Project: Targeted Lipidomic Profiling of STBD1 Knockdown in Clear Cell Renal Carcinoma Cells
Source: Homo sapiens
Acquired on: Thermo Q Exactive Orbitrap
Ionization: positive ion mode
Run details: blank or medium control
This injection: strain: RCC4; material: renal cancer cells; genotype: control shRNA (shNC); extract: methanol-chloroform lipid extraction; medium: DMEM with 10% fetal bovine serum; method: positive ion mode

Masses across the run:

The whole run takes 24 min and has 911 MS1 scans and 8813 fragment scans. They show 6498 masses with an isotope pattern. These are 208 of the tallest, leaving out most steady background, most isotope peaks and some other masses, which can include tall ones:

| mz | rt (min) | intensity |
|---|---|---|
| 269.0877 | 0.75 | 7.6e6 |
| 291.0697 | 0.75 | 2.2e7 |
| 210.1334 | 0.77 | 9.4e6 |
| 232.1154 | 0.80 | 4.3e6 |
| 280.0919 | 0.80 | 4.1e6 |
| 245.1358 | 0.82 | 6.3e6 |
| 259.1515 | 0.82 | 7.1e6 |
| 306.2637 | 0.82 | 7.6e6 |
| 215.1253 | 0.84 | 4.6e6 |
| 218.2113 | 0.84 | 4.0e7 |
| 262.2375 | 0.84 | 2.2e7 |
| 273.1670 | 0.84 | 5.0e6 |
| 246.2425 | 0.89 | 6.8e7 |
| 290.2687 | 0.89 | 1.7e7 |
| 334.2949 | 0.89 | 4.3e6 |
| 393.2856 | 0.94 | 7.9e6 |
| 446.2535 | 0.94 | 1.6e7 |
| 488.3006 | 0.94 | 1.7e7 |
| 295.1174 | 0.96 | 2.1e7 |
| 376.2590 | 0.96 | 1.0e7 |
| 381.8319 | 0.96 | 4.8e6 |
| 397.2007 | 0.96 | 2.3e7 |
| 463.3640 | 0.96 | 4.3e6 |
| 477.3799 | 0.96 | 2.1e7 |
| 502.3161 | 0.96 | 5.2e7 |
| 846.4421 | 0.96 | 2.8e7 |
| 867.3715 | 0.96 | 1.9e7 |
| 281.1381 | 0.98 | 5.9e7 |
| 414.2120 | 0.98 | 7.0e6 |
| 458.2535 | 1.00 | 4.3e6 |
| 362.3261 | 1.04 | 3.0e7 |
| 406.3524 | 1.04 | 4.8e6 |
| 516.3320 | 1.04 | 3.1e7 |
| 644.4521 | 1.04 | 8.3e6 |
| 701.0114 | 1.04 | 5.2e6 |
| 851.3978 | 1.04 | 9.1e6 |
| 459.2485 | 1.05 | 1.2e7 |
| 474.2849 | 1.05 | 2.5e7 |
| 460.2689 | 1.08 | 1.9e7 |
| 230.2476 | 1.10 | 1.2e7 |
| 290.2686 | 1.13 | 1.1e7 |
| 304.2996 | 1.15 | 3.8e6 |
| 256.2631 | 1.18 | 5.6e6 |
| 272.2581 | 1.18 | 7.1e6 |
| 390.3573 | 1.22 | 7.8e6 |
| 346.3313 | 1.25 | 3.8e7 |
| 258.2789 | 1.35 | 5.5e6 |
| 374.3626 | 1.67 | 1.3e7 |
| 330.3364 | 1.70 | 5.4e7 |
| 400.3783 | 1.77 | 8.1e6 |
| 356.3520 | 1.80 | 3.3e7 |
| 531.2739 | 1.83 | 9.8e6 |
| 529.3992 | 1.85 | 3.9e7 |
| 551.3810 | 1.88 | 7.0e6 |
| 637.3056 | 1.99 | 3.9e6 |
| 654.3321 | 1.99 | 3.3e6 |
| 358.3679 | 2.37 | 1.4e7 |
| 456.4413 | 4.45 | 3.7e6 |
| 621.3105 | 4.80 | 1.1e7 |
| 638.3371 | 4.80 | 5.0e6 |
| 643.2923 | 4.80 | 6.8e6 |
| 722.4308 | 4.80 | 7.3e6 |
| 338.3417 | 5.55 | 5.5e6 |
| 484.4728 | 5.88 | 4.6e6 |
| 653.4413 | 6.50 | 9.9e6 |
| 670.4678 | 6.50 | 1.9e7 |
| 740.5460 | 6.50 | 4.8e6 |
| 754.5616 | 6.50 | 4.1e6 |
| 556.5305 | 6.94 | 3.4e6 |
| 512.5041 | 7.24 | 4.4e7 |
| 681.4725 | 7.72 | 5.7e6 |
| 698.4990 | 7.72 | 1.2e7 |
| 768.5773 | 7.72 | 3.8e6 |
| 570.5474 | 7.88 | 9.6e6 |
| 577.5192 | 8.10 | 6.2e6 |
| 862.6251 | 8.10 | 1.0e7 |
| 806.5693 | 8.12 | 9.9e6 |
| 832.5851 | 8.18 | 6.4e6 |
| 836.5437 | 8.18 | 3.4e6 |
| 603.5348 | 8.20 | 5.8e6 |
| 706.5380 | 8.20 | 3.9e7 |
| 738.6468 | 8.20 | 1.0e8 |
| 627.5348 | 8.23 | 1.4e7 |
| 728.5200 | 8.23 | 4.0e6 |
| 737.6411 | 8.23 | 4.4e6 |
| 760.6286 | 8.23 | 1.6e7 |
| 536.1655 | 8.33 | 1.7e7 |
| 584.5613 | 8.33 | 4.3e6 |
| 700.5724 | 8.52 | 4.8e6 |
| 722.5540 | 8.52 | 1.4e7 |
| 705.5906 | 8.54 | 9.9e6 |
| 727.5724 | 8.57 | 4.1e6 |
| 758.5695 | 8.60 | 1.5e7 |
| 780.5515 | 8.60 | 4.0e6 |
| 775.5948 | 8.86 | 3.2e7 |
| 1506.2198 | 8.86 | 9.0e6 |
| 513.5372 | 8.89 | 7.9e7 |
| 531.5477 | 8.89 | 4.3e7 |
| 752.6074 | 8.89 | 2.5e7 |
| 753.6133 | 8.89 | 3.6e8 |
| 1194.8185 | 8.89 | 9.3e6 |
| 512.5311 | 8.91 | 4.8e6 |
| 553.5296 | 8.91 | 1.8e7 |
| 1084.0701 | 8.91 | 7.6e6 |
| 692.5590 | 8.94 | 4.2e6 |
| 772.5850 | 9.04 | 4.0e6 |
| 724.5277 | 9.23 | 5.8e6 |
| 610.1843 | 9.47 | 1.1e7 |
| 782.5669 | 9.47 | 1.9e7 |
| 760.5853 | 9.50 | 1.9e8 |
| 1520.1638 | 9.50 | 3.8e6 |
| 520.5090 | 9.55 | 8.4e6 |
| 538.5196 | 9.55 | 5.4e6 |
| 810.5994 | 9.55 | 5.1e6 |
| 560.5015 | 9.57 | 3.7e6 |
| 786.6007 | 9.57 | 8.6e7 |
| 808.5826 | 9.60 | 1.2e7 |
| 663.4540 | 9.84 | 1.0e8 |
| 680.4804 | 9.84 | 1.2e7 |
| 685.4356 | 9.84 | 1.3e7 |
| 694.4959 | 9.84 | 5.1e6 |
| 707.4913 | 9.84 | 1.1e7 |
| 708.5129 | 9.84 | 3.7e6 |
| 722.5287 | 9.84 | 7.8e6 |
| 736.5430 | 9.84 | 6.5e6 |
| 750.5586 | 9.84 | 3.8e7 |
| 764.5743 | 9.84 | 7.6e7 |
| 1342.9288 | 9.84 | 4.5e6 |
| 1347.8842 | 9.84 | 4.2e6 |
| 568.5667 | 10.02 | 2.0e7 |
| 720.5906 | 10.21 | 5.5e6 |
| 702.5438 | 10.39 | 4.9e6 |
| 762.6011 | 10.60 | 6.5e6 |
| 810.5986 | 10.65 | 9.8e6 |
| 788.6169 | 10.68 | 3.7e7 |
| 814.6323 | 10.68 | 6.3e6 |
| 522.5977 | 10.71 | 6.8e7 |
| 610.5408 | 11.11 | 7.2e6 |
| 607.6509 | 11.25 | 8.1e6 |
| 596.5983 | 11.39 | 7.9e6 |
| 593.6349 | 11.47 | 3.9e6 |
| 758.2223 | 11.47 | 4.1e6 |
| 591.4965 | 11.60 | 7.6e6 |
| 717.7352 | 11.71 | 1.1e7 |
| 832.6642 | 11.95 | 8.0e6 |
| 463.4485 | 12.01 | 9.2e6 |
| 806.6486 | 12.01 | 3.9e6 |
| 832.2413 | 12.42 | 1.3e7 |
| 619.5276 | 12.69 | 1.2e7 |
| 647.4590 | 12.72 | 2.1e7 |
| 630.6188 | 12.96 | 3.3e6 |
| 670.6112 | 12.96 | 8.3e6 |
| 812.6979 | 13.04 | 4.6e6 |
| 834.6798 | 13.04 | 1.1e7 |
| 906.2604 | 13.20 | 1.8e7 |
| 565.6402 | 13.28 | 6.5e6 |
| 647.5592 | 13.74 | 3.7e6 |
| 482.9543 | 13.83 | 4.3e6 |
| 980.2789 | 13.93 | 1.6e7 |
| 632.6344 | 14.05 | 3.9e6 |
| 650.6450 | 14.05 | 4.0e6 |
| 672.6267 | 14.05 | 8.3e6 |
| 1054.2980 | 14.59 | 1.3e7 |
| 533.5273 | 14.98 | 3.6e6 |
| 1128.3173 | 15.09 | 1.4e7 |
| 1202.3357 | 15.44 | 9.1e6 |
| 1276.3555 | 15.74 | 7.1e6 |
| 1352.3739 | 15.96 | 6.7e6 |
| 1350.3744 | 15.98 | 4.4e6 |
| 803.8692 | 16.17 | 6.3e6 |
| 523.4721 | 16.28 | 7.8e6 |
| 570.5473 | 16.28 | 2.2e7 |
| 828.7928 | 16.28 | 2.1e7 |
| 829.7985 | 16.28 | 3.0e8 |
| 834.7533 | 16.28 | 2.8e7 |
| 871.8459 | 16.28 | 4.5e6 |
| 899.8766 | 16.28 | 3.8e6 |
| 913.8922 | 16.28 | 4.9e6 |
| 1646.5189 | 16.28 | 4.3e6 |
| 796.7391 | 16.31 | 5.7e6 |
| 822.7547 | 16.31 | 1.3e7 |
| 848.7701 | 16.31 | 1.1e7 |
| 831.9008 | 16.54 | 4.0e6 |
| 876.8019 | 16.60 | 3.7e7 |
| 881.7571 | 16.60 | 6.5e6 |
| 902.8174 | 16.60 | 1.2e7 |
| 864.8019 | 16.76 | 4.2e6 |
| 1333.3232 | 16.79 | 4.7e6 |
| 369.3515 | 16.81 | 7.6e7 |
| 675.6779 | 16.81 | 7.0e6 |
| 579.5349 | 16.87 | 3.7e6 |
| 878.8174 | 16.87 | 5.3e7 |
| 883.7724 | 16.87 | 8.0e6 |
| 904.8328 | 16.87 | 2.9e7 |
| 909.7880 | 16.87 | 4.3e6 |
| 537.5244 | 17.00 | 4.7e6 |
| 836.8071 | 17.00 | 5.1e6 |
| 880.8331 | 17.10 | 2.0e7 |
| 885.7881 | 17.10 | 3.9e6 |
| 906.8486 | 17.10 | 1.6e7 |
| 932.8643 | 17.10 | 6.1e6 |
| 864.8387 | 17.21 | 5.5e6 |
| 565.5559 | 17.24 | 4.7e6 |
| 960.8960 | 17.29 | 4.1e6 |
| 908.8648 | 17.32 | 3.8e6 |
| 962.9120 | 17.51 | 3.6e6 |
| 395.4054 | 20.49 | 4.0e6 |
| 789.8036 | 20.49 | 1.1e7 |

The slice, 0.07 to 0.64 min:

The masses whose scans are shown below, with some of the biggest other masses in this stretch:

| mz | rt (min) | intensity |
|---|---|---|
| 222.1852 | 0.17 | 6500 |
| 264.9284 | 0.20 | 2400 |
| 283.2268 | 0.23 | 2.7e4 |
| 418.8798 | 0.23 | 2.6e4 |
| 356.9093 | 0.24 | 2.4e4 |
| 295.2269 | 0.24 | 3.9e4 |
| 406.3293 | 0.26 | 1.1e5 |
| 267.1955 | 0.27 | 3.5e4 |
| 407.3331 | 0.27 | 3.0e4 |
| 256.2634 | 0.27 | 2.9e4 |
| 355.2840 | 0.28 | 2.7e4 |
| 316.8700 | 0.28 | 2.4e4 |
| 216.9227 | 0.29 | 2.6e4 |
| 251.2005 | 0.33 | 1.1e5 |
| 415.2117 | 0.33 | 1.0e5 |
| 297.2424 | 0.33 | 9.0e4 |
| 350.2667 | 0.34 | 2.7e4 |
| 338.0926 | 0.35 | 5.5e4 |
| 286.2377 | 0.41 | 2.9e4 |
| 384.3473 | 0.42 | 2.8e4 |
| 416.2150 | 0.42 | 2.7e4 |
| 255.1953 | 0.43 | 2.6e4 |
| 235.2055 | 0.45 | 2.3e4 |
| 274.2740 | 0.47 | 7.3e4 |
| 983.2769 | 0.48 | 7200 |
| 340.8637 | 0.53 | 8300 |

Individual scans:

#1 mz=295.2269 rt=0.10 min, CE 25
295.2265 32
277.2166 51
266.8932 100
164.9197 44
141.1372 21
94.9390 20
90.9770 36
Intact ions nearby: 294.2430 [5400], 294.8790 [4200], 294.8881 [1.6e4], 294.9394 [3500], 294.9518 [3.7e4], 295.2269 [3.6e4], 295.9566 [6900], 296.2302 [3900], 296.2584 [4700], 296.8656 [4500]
Tentative composition C18H31O3+. This scan alone may not settle the call. Much of the strong signal is not assigned to this ion. The spectrum may be mixed.

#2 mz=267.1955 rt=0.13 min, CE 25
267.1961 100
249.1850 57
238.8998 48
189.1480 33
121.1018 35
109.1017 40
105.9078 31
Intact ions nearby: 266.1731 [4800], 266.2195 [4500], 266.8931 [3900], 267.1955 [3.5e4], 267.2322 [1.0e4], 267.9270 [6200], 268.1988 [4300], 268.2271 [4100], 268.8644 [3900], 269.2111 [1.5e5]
Tentative composition C16H27O3+.

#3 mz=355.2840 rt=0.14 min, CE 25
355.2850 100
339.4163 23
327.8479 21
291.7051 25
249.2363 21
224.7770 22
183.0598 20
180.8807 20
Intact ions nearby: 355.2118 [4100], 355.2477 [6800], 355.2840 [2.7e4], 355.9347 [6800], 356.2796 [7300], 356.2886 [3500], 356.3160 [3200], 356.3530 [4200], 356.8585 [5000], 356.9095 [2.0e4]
Tentative composition C21H39O4+. This scan alone may not settle the call. Much of the strong signal is not assigned to this ion.

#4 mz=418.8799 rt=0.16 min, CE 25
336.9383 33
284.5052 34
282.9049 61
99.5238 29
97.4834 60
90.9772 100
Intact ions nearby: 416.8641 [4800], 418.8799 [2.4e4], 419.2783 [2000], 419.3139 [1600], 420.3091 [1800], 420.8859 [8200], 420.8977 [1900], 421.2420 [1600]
Likely inorganic or metal-containing ion. This scan alone may not settle the call. Estimated probability 0.78.

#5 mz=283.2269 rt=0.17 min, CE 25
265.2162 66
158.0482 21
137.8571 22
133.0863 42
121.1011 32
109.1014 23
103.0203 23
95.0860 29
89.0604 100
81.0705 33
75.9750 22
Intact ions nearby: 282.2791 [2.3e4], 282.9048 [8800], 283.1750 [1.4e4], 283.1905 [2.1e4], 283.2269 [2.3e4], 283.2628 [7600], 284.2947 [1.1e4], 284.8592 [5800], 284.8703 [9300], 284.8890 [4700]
Ion C17H31O3+, likely [M+H]+ of C17H30O3; structure open. Estimated probability 0.76. The spectrum may be mixed.
Peak formulas, by exact mass: 81.0705 = C6H9+ | 95.0860 = C7H11+ | 109.1014 = C8H13+ | 121.1011 = C9H13+

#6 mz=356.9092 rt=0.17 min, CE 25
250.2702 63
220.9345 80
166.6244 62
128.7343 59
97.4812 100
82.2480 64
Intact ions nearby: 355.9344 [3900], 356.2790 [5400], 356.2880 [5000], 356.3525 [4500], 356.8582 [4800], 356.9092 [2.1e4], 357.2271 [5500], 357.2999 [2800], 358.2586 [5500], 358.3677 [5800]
Likely inorganic or metal-containing ion. This scan alone may not settle the call. Estimated probability 0.78.

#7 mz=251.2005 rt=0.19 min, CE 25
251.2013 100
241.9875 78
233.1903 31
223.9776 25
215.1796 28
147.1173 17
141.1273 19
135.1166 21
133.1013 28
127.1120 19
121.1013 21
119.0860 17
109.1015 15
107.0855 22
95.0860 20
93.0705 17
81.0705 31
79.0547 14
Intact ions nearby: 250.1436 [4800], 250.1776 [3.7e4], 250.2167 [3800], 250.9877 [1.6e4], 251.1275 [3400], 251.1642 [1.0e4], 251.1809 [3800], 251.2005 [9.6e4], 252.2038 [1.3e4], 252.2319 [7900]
Ion formula C16H27O2+; adduct and structure open. Estimated probability 0.91.
Peak formulas, by exact mass: 79.0547 = C6H7+ | 81.0705 = C6H9+ | 93.0705 = C7H9+ | 95.0860 = C7H11+ | 107.0855 = C8H11+ | 109.1015 = C8H13+ | 119.0860 = C9H11+ | 121.1013 = C9H13+ | 127.1120 = C8H15O+ | 133.1013 = C10H13+ | 135.1166 = C10H15+ | 141.1273 = C9H17O+ | 147.1173 = C11H15+ | 233.1903 = C16H25O+ loss of H2O | 251.2013 = C16H27O2+ (precursor)

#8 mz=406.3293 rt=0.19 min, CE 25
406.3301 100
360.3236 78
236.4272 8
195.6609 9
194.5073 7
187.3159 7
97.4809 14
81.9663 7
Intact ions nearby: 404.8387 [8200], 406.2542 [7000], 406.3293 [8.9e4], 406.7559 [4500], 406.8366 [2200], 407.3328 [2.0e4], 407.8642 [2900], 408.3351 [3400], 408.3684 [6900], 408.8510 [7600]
Tentative composition C23H45NNaO3+. This scan alone may not settle the call.

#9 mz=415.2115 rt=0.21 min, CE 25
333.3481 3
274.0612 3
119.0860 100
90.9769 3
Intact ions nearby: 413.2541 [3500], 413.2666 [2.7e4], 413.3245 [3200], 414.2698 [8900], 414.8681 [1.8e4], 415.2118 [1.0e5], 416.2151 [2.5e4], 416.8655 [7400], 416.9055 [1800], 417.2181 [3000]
Tentative composition C24H31O6+. Estimated probability 0.52.
Peak formulas, by exact mass: 119.0860 = C9H11+

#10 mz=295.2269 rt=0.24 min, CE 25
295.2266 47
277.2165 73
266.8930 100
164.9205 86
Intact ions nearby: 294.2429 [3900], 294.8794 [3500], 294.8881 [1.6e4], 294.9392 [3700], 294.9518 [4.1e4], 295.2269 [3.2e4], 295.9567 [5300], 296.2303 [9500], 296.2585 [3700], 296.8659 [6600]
Tentative composition C18H31O3+. This scan alone may not settle the call. Much of the strong signal is not assigned to this ion. The spectrum may be mixed.

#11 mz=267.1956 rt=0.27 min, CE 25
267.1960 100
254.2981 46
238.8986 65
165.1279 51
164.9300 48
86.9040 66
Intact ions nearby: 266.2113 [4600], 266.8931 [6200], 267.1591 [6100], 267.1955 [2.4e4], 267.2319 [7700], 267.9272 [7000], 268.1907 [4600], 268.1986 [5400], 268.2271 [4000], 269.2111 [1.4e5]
Tentative composition C16H27O3+. This scan alone may not settle the call. The spectrum may be mixed.

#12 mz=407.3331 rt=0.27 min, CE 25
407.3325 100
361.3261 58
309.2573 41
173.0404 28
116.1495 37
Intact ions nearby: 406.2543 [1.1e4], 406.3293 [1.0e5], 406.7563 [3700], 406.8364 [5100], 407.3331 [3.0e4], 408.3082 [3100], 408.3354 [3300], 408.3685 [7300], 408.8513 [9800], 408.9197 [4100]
Tentative composition C23H45NNaO3+. The selected precursor is its M+1 isotope peak.

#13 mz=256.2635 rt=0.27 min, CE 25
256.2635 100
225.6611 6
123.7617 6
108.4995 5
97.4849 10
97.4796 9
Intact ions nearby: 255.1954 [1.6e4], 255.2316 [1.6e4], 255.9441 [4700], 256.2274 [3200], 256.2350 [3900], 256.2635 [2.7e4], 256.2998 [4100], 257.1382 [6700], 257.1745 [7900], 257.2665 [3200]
Tentative composition C16H34NO+. This scan alone may not settle the call.

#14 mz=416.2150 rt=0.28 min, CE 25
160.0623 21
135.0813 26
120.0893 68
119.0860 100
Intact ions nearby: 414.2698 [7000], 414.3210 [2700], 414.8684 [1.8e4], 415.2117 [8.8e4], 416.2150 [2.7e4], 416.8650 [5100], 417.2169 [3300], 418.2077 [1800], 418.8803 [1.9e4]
Tentative composition C24H31O6+. The selected precursor is its M+1 isotope peak. Estimated probability 0.90.

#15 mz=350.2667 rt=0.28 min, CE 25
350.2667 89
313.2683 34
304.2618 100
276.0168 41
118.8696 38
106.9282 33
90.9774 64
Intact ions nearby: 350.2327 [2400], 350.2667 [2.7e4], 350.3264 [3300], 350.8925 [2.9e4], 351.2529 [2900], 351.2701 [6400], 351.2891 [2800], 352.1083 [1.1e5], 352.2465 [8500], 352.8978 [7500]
Tentative composition C19H37NNaO3+. This scan alone may not settle the call. Much of the strong signal is not assigned to this ion.

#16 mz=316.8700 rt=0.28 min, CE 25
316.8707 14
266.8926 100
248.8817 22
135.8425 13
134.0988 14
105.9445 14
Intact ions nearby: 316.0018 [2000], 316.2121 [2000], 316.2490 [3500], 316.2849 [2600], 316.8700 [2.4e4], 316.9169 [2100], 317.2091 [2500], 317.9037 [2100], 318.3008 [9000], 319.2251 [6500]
Likely inorganic or metal-containing ion. Estimated probability 0.65.

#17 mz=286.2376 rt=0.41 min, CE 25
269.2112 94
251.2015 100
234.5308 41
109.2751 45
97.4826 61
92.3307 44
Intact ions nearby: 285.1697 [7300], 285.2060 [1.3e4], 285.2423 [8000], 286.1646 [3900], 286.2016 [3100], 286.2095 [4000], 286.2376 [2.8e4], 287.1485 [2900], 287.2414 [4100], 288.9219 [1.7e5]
Ion formula C16H32NO3+; adduct and structure open.

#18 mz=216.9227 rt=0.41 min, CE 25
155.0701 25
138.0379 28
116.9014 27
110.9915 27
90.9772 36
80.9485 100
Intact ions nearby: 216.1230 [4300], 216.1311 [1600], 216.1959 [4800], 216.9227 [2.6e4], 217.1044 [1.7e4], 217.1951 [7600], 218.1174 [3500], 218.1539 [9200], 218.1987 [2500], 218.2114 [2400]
Reads as salt cluster ion (C2H2O4ClNa4+). This scan alone may not settle the call. Estimated probability 0.95.

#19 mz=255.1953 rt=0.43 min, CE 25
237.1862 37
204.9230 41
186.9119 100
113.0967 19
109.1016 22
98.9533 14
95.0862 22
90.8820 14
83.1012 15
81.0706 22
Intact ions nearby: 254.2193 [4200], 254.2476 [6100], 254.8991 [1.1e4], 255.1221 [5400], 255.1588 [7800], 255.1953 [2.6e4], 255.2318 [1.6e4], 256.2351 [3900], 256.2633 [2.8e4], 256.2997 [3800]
Tentative composition C15H27O3+. This scan alone may not settle the call. Much of the strong signal is not assigned to this ion. The spectrum may be mixed.

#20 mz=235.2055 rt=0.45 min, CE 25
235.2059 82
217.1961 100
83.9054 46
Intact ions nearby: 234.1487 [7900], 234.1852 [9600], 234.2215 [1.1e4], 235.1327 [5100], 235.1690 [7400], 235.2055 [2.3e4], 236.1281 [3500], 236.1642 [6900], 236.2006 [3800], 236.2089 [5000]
Ion formula C16H27O+; adduct and structure open. This scan alone may not settle the call. Estimated probability 0.94.
Peak formulas, by exact mass: 217.1961 = C16H25+ loss of H2O | 235.2059 = C16H27O+ (precursor)
Ranked candidates for C16H26O [M+H]+: C=C1C2CC(CC2C2CCCC(O)C2)C1(C)C: 0.07 | 2-butyl-3-prop-2-enyl-1-oxaspiro[4.5]dec-3-ene, C=CCC1=CC2(CCCCC2)OC1CCCC: 0.05 | 6-hepta-1,3,5-trien-2-yl-3,3-dimethylcycloheptan-1-ol, C=C(C=CC=CC)C1CCC(C)(C)CC(O)C1: 0.04 | something else: 0.84

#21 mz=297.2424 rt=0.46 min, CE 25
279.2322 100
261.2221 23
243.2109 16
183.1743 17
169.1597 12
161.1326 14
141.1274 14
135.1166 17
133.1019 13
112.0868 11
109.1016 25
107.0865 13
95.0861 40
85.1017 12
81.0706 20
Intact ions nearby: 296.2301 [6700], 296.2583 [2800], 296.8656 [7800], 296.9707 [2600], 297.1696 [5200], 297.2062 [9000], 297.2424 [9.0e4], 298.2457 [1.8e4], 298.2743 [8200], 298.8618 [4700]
Ion formula C18H33O3+; adduct and structure open. Estimated probability 1.00.
Peak formulas, by exact mass: 81.0706 = C6H9+ | 85.1017 = C6H13+ | 95.0861 = C7H11+ | 107.0865 = C8H11+ | 109.1016 = C8H13+ | 133.1019 = C10H13+ | 135.1166 = C10H15+ | 141.1274 = C9H17O+ | 161.1326 = C12H17+ | 169.1597 = C11H21O+ | 261.2221 = C18H29O+ loss of 2 H2O

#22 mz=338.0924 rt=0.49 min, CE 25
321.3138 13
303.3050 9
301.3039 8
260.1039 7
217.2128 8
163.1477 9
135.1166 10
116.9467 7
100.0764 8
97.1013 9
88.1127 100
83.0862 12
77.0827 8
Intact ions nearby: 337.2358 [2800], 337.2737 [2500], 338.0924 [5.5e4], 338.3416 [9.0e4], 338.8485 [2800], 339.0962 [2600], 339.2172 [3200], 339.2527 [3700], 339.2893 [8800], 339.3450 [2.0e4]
By mass alone: 100.0764 C5H10NO+, 97.1013 C7H13+, 88.1127 C5H14N+, 83.0862 C6H11+. The spectrum may be mixed.

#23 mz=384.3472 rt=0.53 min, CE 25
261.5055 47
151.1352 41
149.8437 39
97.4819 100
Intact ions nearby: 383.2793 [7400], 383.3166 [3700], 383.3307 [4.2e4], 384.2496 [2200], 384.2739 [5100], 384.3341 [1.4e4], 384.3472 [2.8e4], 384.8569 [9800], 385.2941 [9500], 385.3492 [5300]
Tentative composition C23H46NO3+. Another ion of the same compound would help confirm this.

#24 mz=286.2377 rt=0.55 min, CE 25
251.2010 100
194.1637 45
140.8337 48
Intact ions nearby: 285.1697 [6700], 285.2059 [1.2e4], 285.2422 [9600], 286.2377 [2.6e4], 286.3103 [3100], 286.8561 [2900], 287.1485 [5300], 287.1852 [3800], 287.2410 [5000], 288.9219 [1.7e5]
Tentative composition C16H32NO3+. Estimated probability 0.68.
Peak formulas, by exact mass: 251.2010 = C16H27O2+ loss of H2O + NH3
Ranked candidates for C16H28O3 [M+NH4]+: NP45, CC1(C)CCCC2(C)C1CCC(C)(O)C2CC(=O)O: 0.12 | something else: 0.88

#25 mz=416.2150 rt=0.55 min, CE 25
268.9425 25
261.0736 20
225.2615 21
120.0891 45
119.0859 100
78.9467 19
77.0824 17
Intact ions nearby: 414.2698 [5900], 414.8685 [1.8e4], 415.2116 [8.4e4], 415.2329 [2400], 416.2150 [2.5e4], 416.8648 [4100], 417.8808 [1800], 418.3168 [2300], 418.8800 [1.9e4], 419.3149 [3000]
Ion formula C24H31O6+; adduct and structure open. The selected precursor is its M+1 isotope peak.

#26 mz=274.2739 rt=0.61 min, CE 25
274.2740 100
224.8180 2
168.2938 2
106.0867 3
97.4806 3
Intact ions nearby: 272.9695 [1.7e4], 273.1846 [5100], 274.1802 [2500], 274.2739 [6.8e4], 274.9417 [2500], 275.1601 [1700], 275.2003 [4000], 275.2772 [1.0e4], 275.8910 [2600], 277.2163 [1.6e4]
Tentative composition C16H36NO2+. This scan alone may not settle the call.

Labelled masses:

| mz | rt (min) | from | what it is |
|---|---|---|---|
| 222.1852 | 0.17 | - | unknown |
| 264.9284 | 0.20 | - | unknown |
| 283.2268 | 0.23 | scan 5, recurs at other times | probably C17H30O3 [M+H]+ (the spectrum may be mixed) (perhaps background, or a peak's tail) |
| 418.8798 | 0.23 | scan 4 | probably an inorganic or metal-containing ion |
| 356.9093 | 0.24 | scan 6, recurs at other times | probably an inorganic or metal-containing ion (perhaps background, or a peak's tail) |
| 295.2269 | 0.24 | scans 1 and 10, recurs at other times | tentatively C18H31O3+ (the spectrum may be mixed) (perhaps background, or a peak's tail) |
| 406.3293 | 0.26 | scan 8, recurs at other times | tentatively C23H45NNaO3+ (perhaps background, or a peak's tail) |
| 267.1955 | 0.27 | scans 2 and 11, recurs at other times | tentatively C16H27O3+ (perhaps background, or a peak's tail) |
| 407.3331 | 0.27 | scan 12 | perhaps an isotope peak of C23H45NNaO3+ |
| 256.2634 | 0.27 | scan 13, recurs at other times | tentatively C16H34NO+ (perhaps background, or a peak's tail) |
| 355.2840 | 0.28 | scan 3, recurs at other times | tentatively C21H39O4+ (the spectrum may be mixed) (perhaps background, or a peak's tail) |
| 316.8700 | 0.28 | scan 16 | probably an inorganic or metal-containing ion |
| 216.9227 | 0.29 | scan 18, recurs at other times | probably a salt cluster ion (perhaps background, or a peak's tail) |
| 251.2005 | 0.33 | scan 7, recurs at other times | C16H27O2+ (perhaps background, or a peak's tail) |
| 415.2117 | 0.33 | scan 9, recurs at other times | tentatively C24H31O6+ (perhaps background, or a peak's tail) |
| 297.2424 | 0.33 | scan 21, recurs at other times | C18H33O3+ (perhaps background, or a peak's tail) |
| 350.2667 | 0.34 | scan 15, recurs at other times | tentatively C19H37NNaO3+ (the spectrum may be mixed) (perhaps background, or a peak's tail) |
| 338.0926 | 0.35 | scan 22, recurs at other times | unknown (perhaps background, or a peak's tail) |
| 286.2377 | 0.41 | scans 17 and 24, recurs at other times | probably C16H32NO3+ (perhaps background, or a peak's tail) |
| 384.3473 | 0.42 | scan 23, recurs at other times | tentatively C23H46NO3+ (perhaps background, or a peak's tail) |
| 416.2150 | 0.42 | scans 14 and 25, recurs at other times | perhaps an isotope peak of C24H31O6+ (perhaps background, or a peak's tail) |
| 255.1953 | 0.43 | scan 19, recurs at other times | tentatively C15H27O3+ (the spectrum may be mixed) (perhaps background, or a peak's tail) |
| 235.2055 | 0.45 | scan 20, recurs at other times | probably C16H27O+ (perhaps background, or a peak's tail) |
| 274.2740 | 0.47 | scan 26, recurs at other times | tentatively C16H36NO2+ (perhaps background, or a peak's tail) |
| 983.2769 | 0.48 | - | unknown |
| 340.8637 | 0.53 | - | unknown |